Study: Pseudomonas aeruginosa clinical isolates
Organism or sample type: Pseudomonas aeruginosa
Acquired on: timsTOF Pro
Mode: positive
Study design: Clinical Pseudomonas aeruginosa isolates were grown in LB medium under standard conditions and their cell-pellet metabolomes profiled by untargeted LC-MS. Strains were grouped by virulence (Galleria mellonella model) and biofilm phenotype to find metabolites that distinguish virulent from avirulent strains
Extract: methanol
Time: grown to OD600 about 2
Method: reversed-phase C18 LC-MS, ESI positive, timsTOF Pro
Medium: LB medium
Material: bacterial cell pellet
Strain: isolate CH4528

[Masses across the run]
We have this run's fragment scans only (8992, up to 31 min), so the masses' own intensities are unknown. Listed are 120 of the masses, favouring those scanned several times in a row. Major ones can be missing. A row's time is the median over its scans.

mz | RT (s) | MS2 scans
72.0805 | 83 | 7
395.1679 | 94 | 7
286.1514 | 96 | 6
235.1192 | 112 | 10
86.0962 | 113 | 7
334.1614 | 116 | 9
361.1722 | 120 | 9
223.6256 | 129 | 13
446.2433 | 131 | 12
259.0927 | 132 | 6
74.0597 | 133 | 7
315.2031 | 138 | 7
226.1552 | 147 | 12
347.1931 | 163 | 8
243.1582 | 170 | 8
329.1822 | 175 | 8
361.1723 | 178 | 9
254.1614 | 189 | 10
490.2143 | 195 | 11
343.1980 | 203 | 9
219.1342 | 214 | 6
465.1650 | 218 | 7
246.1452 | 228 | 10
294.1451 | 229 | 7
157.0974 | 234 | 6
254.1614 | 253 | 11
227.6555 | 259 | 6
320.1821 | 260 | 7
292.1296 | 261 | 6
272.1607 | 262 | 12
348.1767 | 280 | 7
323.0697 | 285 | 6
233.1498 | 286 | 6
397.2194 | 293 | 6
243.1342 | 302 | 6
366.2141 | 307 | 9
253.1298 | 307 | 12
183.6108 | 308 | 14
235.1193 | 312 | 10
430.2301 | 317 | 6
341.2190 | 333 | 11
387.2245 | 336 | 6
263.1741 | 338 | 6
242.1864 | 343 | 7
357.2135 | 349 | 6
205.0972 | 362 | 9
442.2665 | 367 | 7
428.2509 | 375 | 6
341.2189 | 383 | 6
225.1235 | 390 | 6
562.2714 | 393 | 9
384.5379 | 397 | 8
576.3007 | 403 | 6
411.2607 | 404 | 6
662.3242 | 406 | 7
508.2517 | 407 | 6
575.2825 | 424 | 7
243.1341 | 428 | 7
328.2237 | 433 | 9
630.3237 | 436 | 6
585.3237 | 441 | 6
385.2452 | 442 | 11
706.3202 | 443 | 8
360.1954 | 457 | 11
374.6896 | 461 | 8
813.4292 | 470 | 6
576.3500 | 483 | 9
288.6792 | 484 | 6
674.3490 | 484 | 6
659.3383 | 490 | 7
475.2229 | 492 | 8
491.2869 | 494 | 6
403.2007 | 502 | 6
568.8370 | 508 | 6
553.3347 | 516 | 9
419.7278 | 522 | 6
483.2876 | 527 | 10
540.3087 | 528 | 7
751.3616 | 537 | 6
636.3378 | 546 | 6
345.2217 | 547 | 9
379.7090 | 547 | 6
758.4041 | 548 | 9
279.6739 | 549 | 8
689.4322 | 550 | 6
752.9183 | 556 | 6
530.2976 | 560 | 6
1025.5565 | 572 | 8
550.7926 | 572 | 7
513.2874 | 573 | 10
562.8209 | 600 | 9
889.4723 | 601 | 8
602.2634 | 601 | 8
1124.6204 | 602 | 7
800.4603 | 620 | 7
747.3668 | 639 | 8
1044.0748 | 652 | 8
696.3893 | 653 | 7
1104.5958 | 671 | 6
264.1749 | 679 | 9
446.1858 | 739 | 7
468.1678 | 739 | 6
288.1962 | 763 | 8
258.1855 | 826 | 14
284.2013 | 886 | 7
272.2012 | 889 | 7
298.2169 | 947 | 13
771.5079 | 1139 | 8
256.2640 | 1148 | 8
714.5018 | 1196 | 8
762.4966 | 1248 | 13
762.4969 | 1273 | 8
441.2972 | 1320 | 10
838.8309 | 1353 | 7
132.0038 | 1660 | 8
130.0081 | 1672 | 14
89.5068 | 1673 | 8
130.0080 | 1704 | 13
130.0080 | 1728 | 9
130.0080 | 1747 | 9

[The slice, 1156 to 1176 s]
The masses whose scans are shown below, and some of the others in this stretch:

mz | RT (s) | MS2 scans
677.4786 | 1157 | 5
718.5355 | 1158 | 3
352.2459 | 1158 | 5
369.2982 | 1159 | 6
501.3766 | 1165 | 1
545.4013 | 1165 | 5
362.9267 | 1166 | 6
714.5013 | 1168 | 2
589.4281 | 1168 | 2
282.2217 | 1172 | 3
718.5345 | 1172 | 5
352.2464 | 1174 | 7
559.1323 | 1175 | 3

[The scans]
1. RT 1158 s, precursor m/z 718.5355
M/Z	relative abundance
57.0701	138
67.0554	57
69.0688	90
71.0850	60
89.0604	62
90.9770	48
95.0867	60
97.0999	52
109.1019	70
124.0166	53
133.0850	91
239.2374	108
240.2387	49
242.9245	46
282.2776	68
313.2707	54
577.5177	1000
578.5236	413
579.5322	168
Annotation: Level 3: PE 34:1 | C39H76NO8P | [M+H]+.
Assigned peaks:
- 57.0701 = C4H9+
- 71.0850 = C5H11+
- 109.1019 = C8H13+
- 124.0166 = C2H7NO3P+
- 239.2374 = C16H31O+
- 577.5177 = C37H69O4+

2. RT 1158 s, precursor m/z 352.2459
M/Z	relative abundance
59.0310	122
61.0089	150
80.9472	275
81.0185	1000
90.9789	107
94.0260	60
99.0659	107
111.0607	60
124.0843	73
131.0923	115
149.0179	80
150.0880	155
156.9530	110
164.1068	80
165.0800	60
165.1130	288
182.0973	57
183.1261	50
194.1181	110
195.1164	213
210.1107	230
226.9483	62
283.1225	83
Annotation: Likely formula C18H35NO4 ([M+Na]+, ion C18H35NNaO4+). A better scan would help confirm this.
Assigned peaks:
- 94.0260 = C3H5NNaO+
- 164.1068 = C10H14NO+
- 165.1130 = C7H17O4+
- 210.1107 = C9H17NNaO3+
Possible structures for C18H35NO4 [M+Na]+ (probability):
- CCCCCCCCC1OOC(CCCCCCCC(N)=O)O1 (in silico), p=0.14
- none of these, p=0.86

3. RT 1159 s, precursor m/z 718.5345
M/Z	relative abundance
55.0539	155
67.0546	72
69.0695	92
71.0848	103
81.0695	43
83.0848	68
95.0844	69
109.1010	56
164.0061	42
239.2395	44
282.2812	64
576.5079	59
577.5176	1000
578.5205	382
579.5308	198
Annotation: Precursor loses C2H8NO4P to 577.5176. Fragments with one fitting formula: 109.1010 C8H13+, 69.0695 C5H9+, 67.0546 C5H7+, 55.0539 C4H7+. Formula: undetermined. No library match.

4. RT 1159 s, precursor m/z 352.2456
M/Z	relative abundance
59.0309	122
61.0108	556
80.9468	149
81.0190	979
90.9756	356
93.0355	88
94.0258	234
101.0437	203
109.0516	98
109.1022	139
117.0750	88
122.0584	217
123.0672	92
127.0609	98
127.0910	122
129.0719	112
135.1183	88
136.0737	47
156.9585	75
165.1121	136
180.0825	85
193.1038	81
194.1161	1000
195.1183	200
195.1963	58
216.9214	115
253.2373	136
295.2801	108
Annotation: Best ion formula, uncertain: C18H35NNaO4+.
Assigned peaks:
- 94.0258 = C3H5NNaO+
- 109.1022 = C8H13+
- 122.0584 = C5H9NNaO+
- 136.0737 = C6H11NNaO+
- 165.1121 = C7H17O4+
- 194.1161 = C9H17NNaO2+
Possible structures for C18H35NO4 [M+Na]+ (probability):
- CCCCCCCCC1OOC(CCCCCCCC(N)=O)O1 (in silico), p=0.14
- none of these, p=0.86

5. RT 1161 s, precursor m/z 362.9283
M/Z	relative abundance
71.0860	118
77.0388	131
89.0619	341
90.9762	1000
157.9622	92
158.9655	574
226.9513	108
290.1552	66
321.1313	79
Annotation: Likely salt cluster ion.

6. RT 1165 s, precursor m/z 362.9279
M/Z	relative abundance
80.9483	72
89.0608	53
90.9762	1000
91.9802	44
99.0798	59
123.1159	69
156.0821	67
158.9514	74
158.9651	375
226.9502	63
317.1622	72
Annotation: Likely salt cluster ion.

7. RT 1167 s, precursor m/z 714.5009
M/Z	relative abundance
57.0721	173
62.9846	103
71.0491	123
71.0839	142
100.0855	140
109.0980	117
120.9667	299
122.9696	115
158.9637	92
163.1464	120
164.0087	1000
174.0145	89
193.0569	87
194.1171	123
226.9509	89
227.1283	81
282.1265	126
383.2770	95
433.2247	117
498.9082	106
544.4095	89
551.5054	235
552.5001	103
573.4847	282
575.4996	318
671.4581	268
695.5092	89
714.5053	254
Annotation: Fragments with one fitting formula: 71.0491 C4H7O+. Formula: undetermined. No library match.

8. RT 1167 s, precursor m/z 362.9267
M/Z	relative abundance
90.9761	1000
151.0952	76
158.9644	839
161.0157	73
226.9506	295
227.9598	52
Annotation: Likely salt cluster ion.

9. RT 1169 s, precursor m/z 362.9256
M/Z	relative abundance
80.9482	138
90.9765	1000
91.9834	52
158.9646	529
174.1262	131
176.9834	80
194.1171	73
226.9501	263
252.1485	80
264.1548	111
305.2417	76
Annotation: Likely salt cluster ion.

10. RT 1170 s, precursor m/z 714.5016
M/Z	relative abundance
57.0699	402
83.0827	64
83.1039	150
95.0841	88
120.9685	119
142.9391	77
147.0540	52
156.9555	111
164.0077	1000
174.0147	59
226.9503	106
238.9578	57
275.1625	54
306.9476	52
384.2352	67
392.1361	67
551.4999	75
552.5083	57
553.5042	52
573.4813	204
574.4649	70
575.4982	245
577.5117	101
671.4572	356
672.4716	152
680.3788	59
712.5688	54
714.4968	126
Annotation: Likely formula C37H74NO8P ([M+Na]+, ion C37H74NNaO8P+). A better scan would help confirm this.
Assigned peaks:
- 57.0699 = C4H9+
- 120.9685 = C2H2O4P+
- 156.9555 = C4NO4P+•
- 164.0077 = C2H8NNaO4P+
- 551.4999 = C33H68NaO4+
- 714.4968 = C37H74NNaO8P+ precursor

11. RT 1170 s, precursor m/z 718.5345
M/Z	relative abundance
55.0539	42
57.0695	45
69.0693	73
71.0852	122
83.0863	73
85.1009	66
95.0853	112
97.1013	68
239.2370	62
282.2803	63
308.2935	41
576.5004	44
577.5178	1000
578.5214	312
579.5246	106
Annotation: Fragments with one fitting formula: 97.1013 C7H13+, 95.0853 C7H11+, 85.1009 C6H13+, 83.0863 C6H11+, 71.0852 C5H11+. Formula: undetermined. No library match.

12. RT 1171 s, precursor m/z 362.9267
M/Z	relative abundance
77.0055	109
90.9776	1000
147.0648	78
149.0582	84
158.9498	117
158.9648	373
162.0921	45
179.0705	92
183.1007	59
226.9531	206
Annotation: Likely salt cluster ion.

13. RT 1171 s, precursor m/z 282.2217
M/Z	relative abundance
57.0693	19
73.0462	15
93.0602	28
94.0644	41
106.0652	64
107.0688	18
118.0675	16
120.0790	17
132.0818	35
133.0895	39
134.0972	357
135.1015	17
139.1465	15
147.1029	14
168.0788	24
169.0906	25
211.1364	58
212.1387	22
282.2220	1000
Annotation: Likely DBDPA, CC(C)(C)c1ccc(Nc2ccc(C(C)(C)C)cc2)cc1 or a close isomer (C20H27N, [M+H]+). Class: Benzene and substituted derivatives.
Assigned peaks:
- 57.0693 = C4H9+
- 94.0644 = C6H8N+
- 106.0652 = C7H8N+
- 132.0818 = C9H10N+
- 133.0895 = C9H11N+•
- 134.0972 = C9H12N+
- 211.1364 = C15H17N+•
- 282.2220 = C20H28N+ precursor
Possible structures for C20H27N [M+H]+ (probability):
- DBDPA, CC(C)(C)c1ccc(Nc2ccc(C(C)(C)C)cc2)cc1, p=0.43
- N-phenyl-4-(2,4,4-trimethylpentan-2-yl)aniline, CC(C)(C)CC(C)(C)c1ccc(Nc2ccccc2)cc1, p=0.12
- none of these, p=0.45

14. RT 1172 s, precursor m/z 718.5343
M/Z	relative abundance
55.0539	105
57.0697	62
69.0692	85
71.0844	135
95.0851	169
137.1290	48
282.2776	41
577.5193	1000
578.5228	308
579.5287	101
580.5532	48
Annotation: Fragments with one fitting formula: 95.0851 C7H11+, 57.0697 C4H9+, 55.0539 C4H7+. Formula: undetermined. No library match.

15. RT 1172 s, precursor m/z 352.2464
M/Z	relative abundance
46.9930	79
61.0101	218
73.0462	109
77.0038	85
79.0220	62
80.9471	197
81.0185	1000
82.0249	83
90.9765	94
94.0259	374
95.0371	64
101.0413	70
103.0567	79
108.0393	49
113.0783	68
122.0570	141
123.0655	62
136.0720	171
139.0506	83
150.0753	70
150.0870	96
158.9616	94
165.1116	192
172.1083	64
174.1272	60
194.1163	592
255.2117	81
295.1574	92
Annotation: Likely formula C18H35NO4 ([M+Na]+, ion C18H35NNaO4+). A better scan would help confirm this.
Assigned peaks:
- 94.0259 = C3H5NNaO+
- 122.0570 = C5H9NNaO+
- 123.0655 = C4H11O4+
- 165.1116 = C7H17O4+
- 174.1272 = C12H16N+
- 194.1163 = C9H17NNaO2+
Possible structures for C18H35NO4 [M+Na]+ (probability):
- CCCCCCCCC1OOC(CCCCCCCC(N)=O)O1 (in silico), p=0.11
- none of these, p=0.89

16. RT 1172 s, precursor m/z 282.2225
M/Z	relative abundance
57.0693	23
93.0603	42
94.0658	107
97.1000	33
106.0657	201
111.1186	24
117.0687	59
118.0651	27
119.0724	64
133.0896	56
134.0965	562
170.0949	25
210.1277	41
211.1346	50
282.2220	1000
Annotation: Likely formula C20H27N ([M+H]+, ion C20H28N+). A better scan would help confirm this.
Assigned peaks:
- 57.0693 = C4H9+
- 94.0658 = C6H8N+
- 106.0657 = C7H8N+
- 118.0651 = C8H8N+
- 119.0724 = C8H9N+•
- 134.0965 = C9H12N+
- 210.1277 = C15H16N+ (C5H12 lost)
- 282.2220 = C20H28N+ precursor
Possible structures for C20H27N [M+H]+ (probability):
- DBDPA, CC(C)(C)c1ccc(Nc2ccc(C(C)(C)C)cc2)cc1, p=0.19
- none of these, p=0.81

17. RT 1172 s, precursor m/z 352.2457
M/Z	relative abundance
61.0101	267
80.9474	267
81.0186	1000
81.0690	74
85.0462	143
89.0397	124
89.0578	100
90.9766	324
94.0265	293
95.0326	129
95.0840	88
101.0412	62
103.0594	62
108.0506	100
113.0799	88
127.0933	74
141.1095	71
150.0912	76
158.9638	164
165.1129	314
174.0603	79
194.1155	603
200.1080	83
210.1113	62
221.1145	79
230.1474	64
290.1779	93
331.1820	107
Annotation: Likely formula C18H35NO4 ([M+Na]+, ion C18H35NNaO4+). A better scan would help confirm this.
Assigned peaks:
- 81.0690 = C6H9+
- 94.0265 = C3H5NNaO+
- 150.0912 = C9H12NO+
- 165.1129 = C7H17O4+
- 194.1155 = C9H17NNaO2+
- 210.1113 = C9H17NNaO3+
- 221.1145 = C11H18NaO3+
Possible structures for C18H35NO4 [M+Na]+ (probability):
- CCCCCCCCC1OOC(CCCCCCCC(N)=O)O1 (in silico), p=0.14
- none of these, p=0.86

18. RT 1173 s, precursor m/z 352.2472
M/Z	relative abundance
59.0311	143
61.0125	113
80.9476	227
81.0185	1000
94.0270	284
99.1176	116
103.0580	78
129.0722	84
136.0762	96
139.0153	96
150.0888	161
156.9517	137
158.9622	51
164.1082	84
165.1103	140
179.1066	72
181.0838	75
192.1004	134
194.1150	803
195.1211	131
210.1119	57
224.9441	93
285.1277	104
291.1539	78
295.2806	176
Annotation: Best ion formula, uncertain: C18H35NNaO4+. A better scan would help confirm this.
Assigned peaks:
- 94.0270 = C3H5NNaO+
- 99.1176 = C7H15+
- 136.0762 = C8H10NO+
- 150.0888 = C7H13NNaO+
- 164.1082 = C10H14NO+
- 179.1066 = C11H15O2+
- 181.0838 = C8H14NaO3+
- 192.1004 = C9H15NNaO2+
- 194.1150 = C9H17NNaO2+
Possible structures for C18H35NO4 [M+Na]+ (probability):
- CCCCCCCCC1OOC(CCCCCCCC(N)=O)O1 (in silico), p=0.11
- none of these, p=0.89

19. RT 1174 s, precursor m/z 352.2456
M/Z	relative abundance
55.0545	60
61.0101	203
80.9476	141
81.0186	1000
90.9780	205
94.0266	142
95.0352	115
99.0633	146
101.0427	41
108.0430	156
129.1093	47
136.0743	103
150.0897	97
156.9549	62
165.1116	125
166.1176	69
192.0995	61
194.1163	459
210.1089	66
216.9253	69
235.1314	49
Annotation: Likely formula C18H35NO4 ([M+Na]+, ion C18H35NNaO4+). A better scan would help confirm this.
Assigned peaks:
- 55.0545 = C4H7+
- 94.0266 = C3H5NNaO+
- 108.0430 = C4H7NNaO+
- 136.0743 = C6H11NNaO+
- 150.0897 = C7H13NNaO+
- 165.1116 = C7H17O4+
- 192.0995 = C9H15NNaO2+
- 194.1163 = C9H17NNaO2+
- 235.1314 = C12H20NaO3+
Possible structures for C18H35NO4 [M+Na]+ (probability):
- CCCCCCCCC1OOC(CCCCCCCC(N)=O)O1 (in silico), p=0.11
- none of these, p=0.89

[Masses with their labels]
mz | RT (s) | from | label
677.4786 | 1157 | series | probably an ethoxylated polymer, one of a series 44.026 Da apart in neutral mass
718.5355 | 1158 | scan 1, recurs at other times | PE 34:1, C39H76NO8P [M+H]+ (perhaps background, or a peak's tail)
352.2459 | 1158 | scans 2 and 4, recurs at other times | probably C18H35NO4 [M+Na]+ (perhaps background, or a peak's tail)
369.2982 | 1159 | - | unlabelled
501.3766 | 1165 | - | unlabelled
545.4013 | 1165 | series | probably an ethoxylated polymer, one of a series 44.026 Da apart in neutral mass
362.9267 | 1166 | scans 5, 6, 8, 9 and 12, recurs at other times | probably a salt cluster ion (perhaps background, or a peak's tail)
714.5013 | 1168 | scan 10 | probably C37H74NO8P [M+Na]+
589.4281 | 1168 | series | probably an ethoxylated polymer, one of a series 44.026 Da apart in neutral mass
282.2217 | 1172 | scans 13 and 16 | likely DBDPA or an isomer, C20H27N [M+H]+, usually a lab contaminant
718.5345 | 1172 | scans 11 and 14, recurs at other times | unlabelled (perhaps background, or a peak's tail)
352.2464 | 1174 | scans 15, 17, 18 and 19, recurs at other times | probably C18H35NO4 [M+Na]+ (perhaps background, or a peak's tail)
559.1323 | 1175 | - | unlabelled